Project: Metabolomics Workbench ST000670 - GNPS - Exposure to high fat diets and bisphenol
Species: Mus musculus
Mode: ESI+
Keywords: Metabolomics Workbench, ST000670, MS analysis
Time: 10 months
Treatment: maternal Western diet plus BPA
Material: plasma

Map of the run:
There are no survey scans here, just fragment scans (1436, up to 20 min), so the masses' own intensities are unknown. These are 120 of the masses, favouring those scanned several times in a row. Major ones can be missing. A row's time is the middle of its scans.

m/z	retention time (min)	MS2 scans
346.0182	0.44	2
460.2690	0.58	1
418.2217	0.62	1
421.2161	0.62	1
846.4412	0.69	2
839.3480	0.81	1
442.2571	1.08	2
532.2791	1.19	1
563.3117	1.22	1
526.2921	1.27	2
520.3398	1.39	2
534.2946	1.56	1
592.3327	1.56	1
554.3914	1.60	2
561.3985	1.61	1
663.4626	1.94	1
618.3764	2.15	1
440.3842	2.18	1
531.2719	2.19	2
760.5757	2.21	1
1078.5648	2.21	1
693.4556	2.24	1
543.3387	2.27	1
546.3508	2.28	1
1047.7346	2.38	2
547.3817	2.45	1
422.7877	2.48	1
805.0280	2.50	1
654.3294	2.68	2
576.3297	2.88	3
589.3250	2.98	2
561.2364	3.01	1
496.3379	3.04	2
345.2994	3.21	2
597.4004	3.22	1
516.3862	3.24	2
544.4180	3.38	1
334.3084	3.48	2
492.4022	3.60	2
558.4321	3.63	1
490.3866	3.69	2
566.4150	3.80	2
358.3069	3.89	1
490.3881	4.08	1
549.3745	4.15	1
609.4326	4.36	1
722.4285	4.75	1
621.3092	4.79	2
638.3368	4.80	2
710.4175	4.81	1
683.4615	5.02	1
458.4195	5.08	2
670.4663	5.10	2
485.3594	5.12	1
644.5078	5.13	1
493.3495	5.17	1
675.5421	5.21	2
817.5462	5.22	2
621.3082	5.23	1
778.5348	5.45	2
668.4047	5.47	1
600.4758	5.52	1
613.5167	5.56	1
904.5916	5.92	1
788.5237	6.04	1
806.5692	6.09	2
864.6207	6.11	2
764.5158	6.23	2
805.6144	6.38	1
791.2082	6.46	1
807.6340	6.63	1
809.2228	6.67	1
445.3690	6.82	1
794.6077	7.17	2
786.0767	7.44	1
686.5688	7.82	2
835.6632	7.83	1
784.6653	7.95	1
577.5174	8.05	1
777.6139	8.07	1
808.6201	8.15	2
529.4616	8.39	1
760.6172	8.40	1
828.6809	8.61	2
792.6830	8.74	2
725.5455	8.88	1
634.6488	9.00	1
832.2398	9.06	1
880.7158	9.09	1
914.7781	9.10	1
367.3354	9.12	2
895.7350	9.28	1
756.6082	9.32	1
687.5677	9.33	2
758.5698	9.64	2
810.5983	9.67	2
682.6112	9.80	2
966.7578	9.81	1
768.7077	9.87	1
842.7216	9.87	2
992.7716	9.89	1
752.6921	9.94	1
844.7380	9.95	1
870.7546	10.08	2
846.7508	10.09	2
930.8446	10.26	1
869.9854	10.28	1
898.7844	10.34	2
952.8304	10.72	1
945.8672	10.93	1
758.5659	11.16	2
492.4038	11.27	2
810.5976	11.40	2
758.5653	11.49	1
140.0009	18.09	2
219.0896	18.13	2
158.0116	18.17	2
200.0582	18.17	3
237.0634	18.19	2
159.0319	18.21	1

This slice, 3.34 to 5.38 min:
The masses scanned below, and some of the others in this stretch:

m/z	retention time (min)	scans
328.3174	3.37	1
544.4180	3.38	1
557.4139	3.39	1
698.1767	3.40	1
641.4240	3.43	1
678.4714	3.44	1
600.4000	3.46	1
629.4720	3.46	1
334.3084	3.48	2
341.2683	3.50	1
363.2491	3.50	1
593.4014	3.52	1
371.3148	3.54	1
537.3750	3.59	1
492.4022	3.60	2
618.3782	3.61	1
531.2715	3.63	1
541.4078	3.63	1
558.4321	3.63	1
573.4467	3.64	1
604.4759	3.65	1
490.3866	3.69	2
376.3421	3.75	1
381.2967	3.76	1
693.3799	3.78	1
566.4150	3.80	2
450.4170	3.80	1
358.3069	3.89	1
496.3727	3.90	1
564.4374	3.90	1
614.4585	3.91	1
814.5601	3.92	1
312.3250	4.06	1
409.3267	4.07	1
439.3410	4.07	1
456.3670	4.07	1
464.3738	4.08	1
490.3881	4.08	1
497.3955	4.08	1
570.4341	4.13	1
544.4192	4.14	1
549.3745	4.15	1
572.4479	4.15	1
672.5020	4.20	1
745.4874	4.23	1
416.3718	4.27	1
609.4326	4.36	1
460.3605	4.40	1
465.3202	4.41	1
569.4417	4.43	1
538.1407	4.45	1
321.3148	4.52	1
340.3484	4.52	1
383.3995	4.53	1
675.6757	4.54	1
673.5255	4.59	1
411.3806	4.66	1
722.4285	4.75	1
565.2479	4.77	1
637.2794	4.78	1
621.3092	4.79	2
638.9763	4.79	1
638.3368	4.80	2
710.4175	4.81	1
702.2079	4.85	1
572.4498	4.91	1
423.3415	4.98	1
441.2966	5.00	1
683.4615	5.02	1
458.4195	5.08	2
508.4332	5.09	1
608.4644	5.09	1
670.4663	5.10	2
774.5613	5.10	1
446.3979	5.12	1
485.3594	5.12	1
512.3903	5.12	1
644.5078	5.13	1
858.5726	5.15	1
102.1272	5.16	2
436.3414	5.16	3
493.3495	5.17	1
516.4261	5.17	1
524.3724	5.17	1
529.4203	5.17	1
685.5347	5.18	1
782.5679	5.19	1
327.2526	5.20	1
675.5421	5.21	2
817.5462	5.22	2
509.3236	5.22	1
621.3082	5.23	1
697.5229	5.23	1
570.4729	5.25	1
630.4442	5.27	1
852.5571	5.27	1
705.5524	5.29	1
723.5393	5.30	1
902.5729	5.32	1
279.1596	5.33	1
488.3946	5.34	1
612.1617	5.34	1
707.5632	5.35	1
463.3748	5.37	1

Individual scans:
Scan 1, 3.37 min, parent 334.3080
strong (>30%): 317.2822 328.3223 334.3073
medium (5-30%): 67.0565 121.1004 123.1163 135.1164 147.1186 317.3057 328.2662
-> Precursor loses NH3 to 317.2822. Fragments with one fitting formula: 123.1163 C9H15+, 121.1004 C9H13+.

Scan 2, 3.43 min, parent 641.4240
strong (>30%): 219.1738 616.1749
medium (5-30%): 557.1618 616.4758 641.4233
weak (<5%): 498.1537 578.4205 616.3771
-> Ion formula probably C32H63N2NaO7P+. This ion alone may not settle the call. Much of the strong signal is not assigned to this ion.

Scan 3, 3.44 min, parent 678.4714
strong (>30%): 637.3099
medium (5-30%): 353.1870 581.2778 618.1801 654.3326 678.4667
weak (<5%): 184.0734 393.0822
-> Ion formula probably C35H69NO9P+. A better scan would help confirm this. Much of the strong signal is not assigned to this ion.

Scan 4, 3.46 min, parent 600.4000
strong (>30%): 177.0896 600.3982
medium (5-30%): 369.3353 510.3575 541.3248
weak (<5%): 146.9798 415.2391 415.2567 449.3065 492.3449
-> Ion formula C30H60NNaO7P+; adduct and structure open.

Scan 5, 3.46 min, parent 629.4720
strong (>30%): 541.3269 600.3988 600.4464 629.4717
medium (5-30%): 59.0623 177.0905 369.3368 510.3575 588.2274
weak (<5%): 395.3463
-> Ion formula C34H65N2O8+; adduct and structure open. This ion alone may not settle the call.

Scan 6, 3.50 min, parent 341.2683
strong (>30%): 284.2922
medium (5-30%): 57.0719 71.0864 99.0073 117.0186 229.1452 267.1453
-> Likely formula C20H36O4 ([M+H]+, ion C20H37O4+). Much of the strong signal is not assigned to this ion.

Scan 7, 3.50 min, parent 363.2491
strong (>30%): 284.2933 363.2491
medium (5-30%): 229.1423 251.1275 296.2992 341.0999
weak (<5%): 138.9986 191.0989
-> Elutes with scan 6, and the two masses fit one molecule, C20H36O4, as [M+H]+ there and [M+Na]+ here. So this ion is probably C20H36NaO4+.

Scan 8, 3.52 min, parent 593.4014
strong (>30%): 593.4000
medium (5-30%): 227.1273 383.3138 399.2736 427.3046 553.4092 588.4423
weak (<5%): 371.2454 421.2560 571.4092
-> Ion formula C32H58NaO8+; adduct and structure open. This ion alone may not settle the call.
Peak assignments: 593.4000 C32H58NaO8+ (precursor) | 427.3046 C24H43O6+ | 421.2560 C22H38NaO6+ | 399.2736 C22H39O6+ | 227.1273 C12H19O4+

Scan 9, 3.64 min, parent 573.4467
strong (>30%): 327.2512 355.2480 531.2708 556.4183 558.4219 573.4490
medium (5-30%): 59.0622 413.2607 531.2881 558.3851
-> Ion formula C31H61N2O7+; adduct and structure open. This ion alone may not settle the call.
Peak assignments: 573.4490 C31H61N2O7+ (precursor) | 556.4183 C31H58NO7+ loss of NH3 | 355.2480 C20H35O5+ | 327.2512 C19H35O4+

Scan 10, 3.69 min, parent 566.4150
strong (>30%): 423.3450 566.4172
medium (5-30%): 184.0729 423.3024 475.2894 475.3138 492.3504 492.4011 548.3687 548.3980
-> Ion formula probably C29H61NO7P+. A better scan would help confirm this.

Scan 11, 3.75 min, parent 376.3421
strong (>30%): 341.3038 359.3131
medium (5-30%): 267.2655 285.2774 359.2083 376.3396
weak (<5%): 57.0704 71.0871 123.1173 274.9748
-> Ion formula C21H46NO4+; adduct and structure open. This ion alone may not settle the call.
Peak assignments: 376.3396 C21H46NO4+ (precursor) | 359.3131 C21H43O4+ loss of NH3 | 341.3038 C21H41O3+ loss of H2O + NH3 | 285.2774 C18H37O2+ loss of C3H9NO2 | 57.0704 C4H9+

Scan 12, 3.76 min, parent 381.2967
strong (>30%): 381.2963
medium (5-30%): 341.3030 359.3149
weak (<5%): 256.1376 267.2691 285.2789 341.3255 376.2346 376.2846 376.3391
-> A weak lead: MG 18:0, C21H42O4, [M+Na]+. This ion alone may not settle the call.
Peak assignments: 381.2963 C21H42NaO4+ (precursor) | 341.3030 C21H41O3+ loss of HNaO | 285.2789 C18H37O2+ loss of C3H5NaO2

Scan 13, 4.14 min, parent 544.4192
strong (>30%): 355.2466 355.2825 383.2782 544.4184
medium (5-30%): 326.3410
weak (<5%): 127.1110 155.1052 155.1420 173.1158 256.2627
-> Ion formula C30H58NO7+; adduct and structure open. Class: Glycerolipids.
Peak assignments: 544.4184 C30H58NO7+ (precursor) | 383.2782 C22H39O5+ | 355.2825 C21H39O4+ | 355.2466 C20H35O5+ | 326.3410 C21H44NO+ | 155.1420 C10H19O+

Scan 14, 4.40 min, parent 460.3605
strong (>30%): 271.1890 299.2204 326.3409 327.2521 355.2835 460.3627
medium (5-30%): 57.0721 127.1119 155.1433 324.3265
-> Ion formula C25H50NO6+; adduct and structure open. Class: Glycerolipids.
Peak assignments: 460.3627 C25H50NO6+ (precursor) | 355.2835 C21H39O4+ | 327.2521 C19H35O4+ | 326.3409 C21H44NO+ | 324.3265 C21H42NO+ | 299.2204 C17H31O4+ | 271.1890 C15H27O4+ | 155.1433 C10H19O+ | 127.1119 C8H15O+

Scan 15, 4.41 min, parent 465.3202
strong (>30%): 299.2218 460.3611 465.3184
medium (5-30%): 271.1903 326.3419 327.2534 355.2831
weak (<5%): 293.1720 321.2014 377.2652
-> Ion formula probably C25H46NaO6+.
Peak assignments: 465.3184 C25H46NaO6+ (precursor) | 377.2652 C21H38NaO4+ loss of C4H8O2 | 355.2831 C21H39O4+ | 327.2534 C19H35O4+ | 321.2014 C17H30NaO4+ | 299.2218 C17H31O4+ | 293.1720 C15H26NaO4+ | 271.1903 C15H27O4+

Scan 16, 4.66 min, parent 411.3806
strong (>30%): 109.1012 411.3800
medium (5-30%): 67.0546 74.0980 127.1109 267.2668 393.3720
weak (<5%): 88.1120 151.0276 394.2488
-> Ion formula C26H51O3+; adduct and structure open.
Peak assignments: 411.3800 C26H51O3+ (precursor) | 393.3720 C26H49O2+ loss of H2O | 267.2668 C18H35O+ | 127.1109 C8H15O+ | 109.1012 C8H13+ | 67.0546 C5H7+

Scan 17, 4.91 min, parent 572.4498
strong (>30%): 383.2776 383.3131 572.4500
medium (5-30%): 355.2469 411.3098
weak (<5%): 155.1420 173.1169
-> Candidate ion formulas, none certain: C32H62NO7+ 0.47.

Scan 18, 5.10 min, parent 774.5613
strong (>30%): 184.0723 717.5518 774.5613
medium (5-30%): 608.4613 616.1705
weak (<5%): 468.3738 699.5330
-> Ion formula probably C42H81NO9P+. A better scan would help confirm this.

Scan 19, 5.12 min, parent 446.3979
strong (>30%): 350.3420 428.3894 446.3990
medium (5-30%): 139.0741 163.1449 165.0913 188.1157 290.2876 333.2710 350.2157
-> Ion formula probably C29H52NO2+.
Peak assignments: 446.3990 C29H52NO2+ (precursor) | 428.3894 C29H50NO+ loss of H2O | 350.3420 C23H44NO+ loss of C6H8O | 165.0913 C10H13O2+ | 139.0741 C8H11O2+

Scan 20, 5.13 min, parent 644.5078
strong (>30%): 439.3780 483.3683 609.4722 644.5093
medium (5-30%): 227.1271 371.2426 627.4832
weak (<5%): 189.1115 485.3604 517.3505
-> Ion formula probably C36H70NO8+.
Peak assignments: 644.5093 C36H70NO8+ (precursor) | 627.4832 C36H67O8+ loss of NH3 | 609.4722 C36H65O7+ loss of H2O + NH3 | 483.3683 C28H51O6+ | 439.3780 C27H51O4+ | 371.2426 C20H35O6+ | 227.1271 C12H19O4+

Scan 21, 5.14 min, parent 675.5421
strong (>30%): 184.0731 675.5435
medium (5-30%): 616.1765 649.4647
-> Level 3: SM 32:1;O2 | C37H75N2O6P | [M+H]+.
Peak assignments: 675.5435 C37H76N2O6P+ (precursor) | 184.0731 C5H15NO4P+

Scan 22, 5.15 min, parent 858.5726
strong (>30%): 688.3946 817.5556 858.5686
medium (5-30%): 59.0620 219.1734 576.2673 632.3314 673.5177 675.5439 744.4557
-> Ion formula probably C50H76N5O7+. This ion alone may not settle the call.
Peak assignments: 858.5686 C50H76N5O7+ (precursor) | 817.5556 C49H75N3O7+• | 744.4557 C44H62N3O7+ | 688.3946 C40H54N3O7+ | 632.3314 C36H46N3O7+ | 576.2673 C32H38N3O7+ | 219.1734 C15H23O+

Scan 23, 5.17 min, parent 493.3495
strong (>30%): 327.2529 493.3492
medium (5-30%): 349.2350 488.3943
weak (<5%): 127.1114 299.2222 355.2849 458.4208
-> Ion formula probably C27H50NaO6+.
Peak assignments: 493.3492 C27H50NaO6+ (precursor) | 349.2350 C19H34NaO4+ | 327.2529 C19H35O4+

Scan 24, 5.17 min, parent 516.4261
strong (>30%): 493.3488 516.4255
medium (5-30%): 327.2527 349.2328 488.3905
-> Ion formula probably C29H58NO6+. A better scan would help confirm this. Much of the strong signal is not assigned to this ion.

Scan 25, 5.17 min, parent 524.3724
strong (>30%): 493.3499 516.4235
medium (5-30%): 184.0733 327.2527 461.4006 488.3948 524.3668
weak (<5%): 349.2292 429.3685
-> Ion formula probably C26H55NO7P+. A better scan would help confirm this.
Peak assignments: 524.3668 C26H55NO7P+ (precursor) | 327.2527 C19H35O4+ | 184.0733 C5H15NO4P+

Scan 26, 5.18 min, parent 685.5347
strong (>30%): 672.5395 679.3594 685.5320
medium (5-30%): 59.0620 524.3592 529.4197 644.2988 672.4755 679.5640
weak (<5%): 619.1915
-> Ion formula probably C38H73N2O8+. This ion alone may not settle the call. Much of the strong signal is not assigned to this ion.

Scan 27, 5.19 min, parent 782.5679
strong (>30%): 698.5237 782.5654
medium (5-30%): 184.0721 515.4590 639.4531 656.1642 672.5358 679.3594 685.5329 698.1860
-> Likely the lipid PC 36:4 (C44H80NO8P, [M+H]+).
Peak assignments: 782.5654 C44H81NO8P+ (precursor) | 698.5237 C43H73NO4P+ | 685.5329 C43H74O4P+ | 515.4590 C31H64O3P+ | 184.0721 C5H15NO4P+

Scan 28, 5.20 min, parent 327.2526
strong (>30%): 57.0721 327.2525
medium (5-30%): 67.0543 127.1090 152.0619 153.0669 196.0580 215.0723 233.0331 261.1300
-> Ion formula probably C19H35O4+. May be an in-source fragment.

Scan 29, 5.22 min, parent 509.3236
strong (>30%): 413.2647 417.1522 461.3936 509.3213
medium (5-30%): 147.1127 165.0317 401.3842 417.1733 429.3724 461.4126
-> Ion formula probably C27H50KO6+. This ion alone may not settle the call.

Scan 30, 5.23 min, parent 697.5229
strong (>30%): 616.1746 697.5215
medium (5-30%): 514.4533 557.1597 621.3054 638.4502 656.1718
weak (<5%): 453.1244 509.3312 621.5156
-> Elutes with scan 21, and the two masses fit one molecule, C37H75N2O6P, as [M+H]+ there and [M+Na]+ here. That would make the ion C37H75N2NaO6P+.

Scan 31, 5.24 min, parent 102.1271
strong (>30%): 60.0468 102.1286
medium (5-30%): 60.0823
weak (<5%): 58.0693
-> Ion formula probably C6H16N+.

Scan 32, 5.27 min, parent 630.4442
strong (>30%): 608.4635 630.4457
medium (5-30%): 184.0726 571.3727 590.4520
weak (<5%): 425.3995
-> Ion formula probably C32H66NNaO7P+. Much of the strong signal is not assigned to this ion.

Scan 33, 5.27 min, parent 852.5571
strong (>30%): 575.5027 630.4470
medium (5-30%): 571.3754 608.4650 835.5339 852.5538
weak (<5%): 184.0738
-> Ion formula C43H83NO13P+; adduct and structure open.
Peak assignments: 852.5538 C43H83NO13P+ (precursor) | 835.5339 C43H80O13P+ loss of NH3 | 630.4470 C34H65NO7P+ | 608.4650 C32H67NO7P+ | 575.5027 C37H67O4+ | 571.3754 C31H56O7P+

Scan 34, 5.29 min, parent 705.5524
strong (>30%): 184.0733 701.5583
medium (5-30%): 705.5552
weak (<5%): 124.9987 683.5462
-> Likely formula C38H77N2O7P ([M+H]+, ion C38H78N2O7P+).
Peak assignments: 705.5552 C38H78N2O7P+ (precursor) | 184.0733 C5H15NO4P+

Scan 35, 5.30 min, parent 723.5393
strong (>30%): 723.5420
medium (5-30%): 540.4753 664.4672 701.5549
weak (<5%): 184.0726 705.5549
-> Likely formula C39H77N2O6P ([M+Na]+, ion C39H77N2NaO6P+).
Peak assignments: 723.5420 C39H77N2NaO6P+ (precursor) | 664.4672 C36H68NNaO6P+ loss of C3H9N

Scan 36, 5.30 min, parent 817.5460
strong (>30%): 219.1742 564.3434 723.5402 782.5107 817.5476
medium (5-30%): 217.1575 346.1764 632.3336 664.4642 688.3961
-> Likely formula C48H69N3O7 ([M+NH4]+, ion C48H73N4O7+).
Candidates for C48H69N3O7 [M+NH4]+, with the chance of each: CC(C)(C)c1cc(Cn2c(=O)n(Cc3cc(C(C)(C)C)c(O)c(C(C)(C)C)c3)c(=O)n(C(O)c3cc(C(C)(C)C)c(O)c(C(C)(C)C)c3)c2=O)cc(C(C)(C)C)c1O (in silico) 0.12 | CC(C)(C)c1cc(Cn2c(=O)n(Cc3cc(C(C)(C)C)c(O)c(C(C)(C)C)c3)c(=O)n(Cc3cc(C(C)(C)C)c(O)c(C(C)(C)CO)c3)c2=O)cc(C(C)(C)C)c1O (in silico) 0.04 | not listed 0.84
Peak assignments: 817.5476 C48H73N4O7+ (precursor) | 782.5107 C48H68N3O6+ loss of H2O + NH3 | 688.3961 C40H54N3O7+ | 664.4642 C40H62N3O5+ | 632.3336 C36H46N3O7+ | 564.3434 C33H46N3O5+ | 346.1764 C18H24N3O4+ | 219.1742 C15H23O+ | 217.1575 C15H21O+

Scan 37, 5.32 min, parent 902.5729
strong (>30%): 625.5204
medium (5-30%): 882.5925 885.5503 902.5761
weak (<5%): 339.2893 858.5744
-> Ion formula probably C47H85NO13P+.
Peak assignments: 902.5761 C47H85NO13P+ (precursor) | 885.5503 C47H82O13P+ loss of NH3 | 339.2893 C21H39O3+

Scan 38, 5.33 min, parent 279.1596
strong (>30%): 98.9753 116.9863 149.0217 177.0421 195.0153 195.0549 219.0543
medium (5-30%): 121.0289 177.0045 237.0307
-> Ion formula C16H23O4+; adduct and structure open. Much of the strong signal is not assigned to this ion.

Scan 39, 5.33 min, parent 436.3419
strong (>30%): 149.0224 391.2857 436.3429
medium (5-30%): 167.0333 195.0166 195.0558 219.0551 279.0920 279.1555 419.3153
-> Ion formula C26H46NO4+; adduct and structure open. A better scan would help confirm this.

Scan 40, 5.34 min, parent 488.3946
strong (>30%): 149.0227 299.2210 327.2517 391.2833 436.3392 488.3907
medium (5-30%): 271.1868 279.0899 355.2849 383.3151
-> Ion formula C27H54NO6+; adduct and structure open.
Peak assignments: 488.3907 C27H54NO6+ (precursor) | 436.3392 C26H46NO4+ | 383.3151 C23H43O4+ | 355.2849 C21H39O4+ | 327.2517 C19H35O4+ | 299.2210 C17H31O4+ | 149.0227 C8H5O3+

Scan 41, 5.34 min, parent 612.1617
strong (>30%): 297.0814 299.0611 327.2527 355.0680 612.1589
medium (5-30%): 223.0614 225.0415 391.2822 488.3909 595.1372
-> Reads as siloxane background ion.

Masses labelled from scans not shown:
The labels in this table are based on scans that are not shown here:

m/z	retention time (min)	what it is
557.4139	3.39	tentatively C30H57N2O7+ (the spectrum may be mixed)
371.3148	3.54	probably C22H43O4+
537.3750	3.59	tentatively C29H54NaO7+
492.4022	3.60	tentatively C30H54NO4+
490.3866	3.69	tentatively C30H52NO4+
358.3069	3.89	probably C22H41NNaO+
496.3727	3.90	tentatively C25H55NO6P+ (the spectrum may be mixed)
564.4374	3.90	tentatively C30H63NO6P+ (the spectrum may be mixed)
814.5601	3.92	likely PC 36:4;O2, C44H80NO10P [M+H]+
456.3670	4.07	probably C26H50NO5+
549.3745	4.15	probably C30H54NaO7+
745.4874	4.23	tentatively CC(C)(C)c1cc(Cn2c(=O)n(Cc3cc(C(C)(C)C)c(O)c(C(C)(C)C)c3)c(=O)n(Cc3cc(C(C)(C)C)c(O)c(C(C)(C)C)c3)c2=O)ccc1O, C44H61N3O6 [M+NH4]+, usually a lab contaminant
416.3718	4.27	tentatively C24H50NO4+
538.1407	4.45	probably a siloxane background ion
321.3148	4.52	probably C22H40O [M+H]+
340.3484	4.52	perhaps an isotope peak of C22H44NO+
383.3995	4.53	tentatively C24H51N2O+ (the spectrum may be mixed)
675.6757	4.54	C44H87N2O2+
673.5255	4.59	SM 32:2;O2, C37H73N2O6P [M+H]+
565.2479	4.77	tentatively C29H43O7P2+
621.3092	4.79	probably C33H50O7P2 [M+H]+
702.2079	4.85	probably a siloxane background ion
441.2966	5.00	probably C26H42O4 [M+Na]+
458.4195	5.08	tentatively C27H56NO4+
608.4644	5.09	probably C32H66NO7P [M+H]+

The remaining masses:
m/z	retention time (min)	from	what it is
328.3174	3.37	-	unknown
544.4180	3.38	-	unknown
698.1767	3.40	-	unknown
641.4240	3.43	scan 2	tentatively C32H63N2NaO7P+ (the spectrum may be mixed)
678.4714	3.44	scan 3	tentatively C35H69NO9P+ (the spectrum may be mixed)
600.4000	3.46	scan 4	probably C30H60NNaO7P+
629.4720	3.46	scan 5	probably C34H65N2O8+
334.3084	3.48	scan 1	unknown
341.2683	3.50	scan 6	probably C20H36O4 [M+H]+ (the spectrum may be mixed)
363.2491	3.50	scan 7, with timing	probably [M+Na]+ of the molecule that gives 341.2683 (C20H36O4)
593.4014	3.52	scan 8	probably C32H58NaO8+
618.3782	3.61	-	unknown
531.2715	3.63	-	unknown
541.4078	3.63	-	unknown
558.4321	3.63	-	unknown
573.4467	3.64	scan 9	probably C31H61N2O7+
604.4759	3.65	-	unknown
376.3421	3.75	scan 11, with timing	probably [M+NH4]+ of the molecule that gives 381.2967 (tentatively MG 18:0)
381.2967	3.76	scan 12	tentatively MG 18:0, C21H42O4 [M+Na]+
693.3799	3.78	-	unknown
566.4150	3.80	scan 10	tentatively C29H61NO7P+
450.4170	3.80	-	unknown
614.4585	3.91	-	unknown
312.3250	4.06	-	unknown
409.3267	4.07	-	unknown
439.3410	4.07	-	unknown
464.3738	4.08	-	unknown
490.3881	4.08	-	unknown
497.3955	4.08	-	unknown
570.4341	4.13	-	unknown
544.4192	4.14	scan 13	C30H58NO7+
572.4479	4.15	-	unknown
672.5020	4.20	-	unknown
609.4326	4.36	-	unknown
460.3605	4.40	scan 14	C25H50NO6+
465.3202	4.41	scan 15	tentatively C25H46NaO6+
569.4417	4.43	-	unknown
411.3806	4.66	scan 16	C26H51O3+
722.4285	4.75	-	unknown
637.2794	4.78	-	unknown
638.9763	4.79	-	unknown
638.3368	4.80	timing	probably [M+NH4]+ of the molecule that gives 621.3092 (C33H50O7P2)
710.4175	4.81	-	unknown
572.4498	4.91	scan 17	unknown
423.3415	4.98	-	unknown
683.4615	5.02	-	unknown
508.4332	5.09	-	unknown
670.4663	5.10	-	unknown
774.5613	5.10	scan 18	tentatively C42H81NO9P+
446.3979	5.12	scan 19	tentatively C29H52NO2+
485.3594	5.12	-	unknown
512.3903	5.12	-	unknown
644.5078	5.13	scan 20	tentatively C36H70NO8+
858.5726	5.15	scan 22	tentatively C50H76N5O7+
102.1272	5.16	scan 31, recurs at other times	tentatively C6H16N+ (perhaps background, or a peak's tail)
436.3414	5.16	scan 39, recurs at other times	probably C26H46NO4+ (perhaps background, or a peak's tail)
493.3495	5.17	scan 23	tentatively C27H50NaO6+
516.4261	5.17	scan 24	tentatively C29H58NO6+ (the spectrum may be mixed)
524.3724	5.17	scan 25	tentatively C26H55NO7P+
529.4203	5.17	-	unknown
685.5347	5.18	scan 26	tentatively C38H73N2O8+ (the spectrum may be mixed)
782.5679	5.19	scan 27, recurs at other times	likely PC 36:4, C44H80NO8P [M+H]+ (perhaps background, or a peak's tail)
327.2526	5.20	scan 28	tentatively C19H35O4+
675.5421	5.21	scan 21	SM 32:1;O2, C37H75N2O6P [M+H]+
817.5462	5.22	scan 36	probably C48H69N3O7 [M+NH4]+
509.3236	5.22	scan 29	tentatively C27H50KO6+
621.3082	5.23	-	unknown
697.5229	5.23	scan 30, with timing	probably [M+Na]+ of the molecule that gives 675.5421 (SM 32:1;O2)
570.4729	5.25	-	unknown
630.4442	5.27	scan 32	tentatively C32H66NNaO7P+ (the spectrum may be mixed)
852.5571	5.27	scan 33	C43H83NO13P+
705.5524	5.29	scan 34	probably C38H77N2O7P [M+H]+
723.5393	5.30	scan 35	probably C39H77N2O6P [M+Na]+
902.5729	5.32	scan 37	tentatively C47H85NO13P+
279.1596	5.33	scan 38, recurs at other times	probably C16H23O4+ (the spectrum may be mixed) (perhaps background, or a peak's tail)
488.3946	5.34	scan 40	C27H54NO6+
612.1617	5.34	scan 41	probably a siloxane background ion
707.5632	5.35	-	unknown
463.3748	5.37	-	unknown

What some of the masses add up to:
- At 3.50 min, 2 masses probably come from one molecule, C20H36O4: 341.2683 [M+H]+ and 363.2491 [M+Na]+.
- At 3.76 min, 2 masses probably come from one molecule, tentatively MG 18:0 (C21H42O4): 381.2967 [M+Na]+ and 376.3421 [M+NH4]+.
- At 4.79 min, 2 masses probably come from one molecule, C33H50O7P2: 621.3092 [M+H]+ and 638.3368 [M+NH4]+.
- At 5.21 min, 2 masses probably come from one molecule, SM 32:1;O2 (C37H75N2O6P): 675.5421 [M+H]+ and 697.5229 [M+Na]+.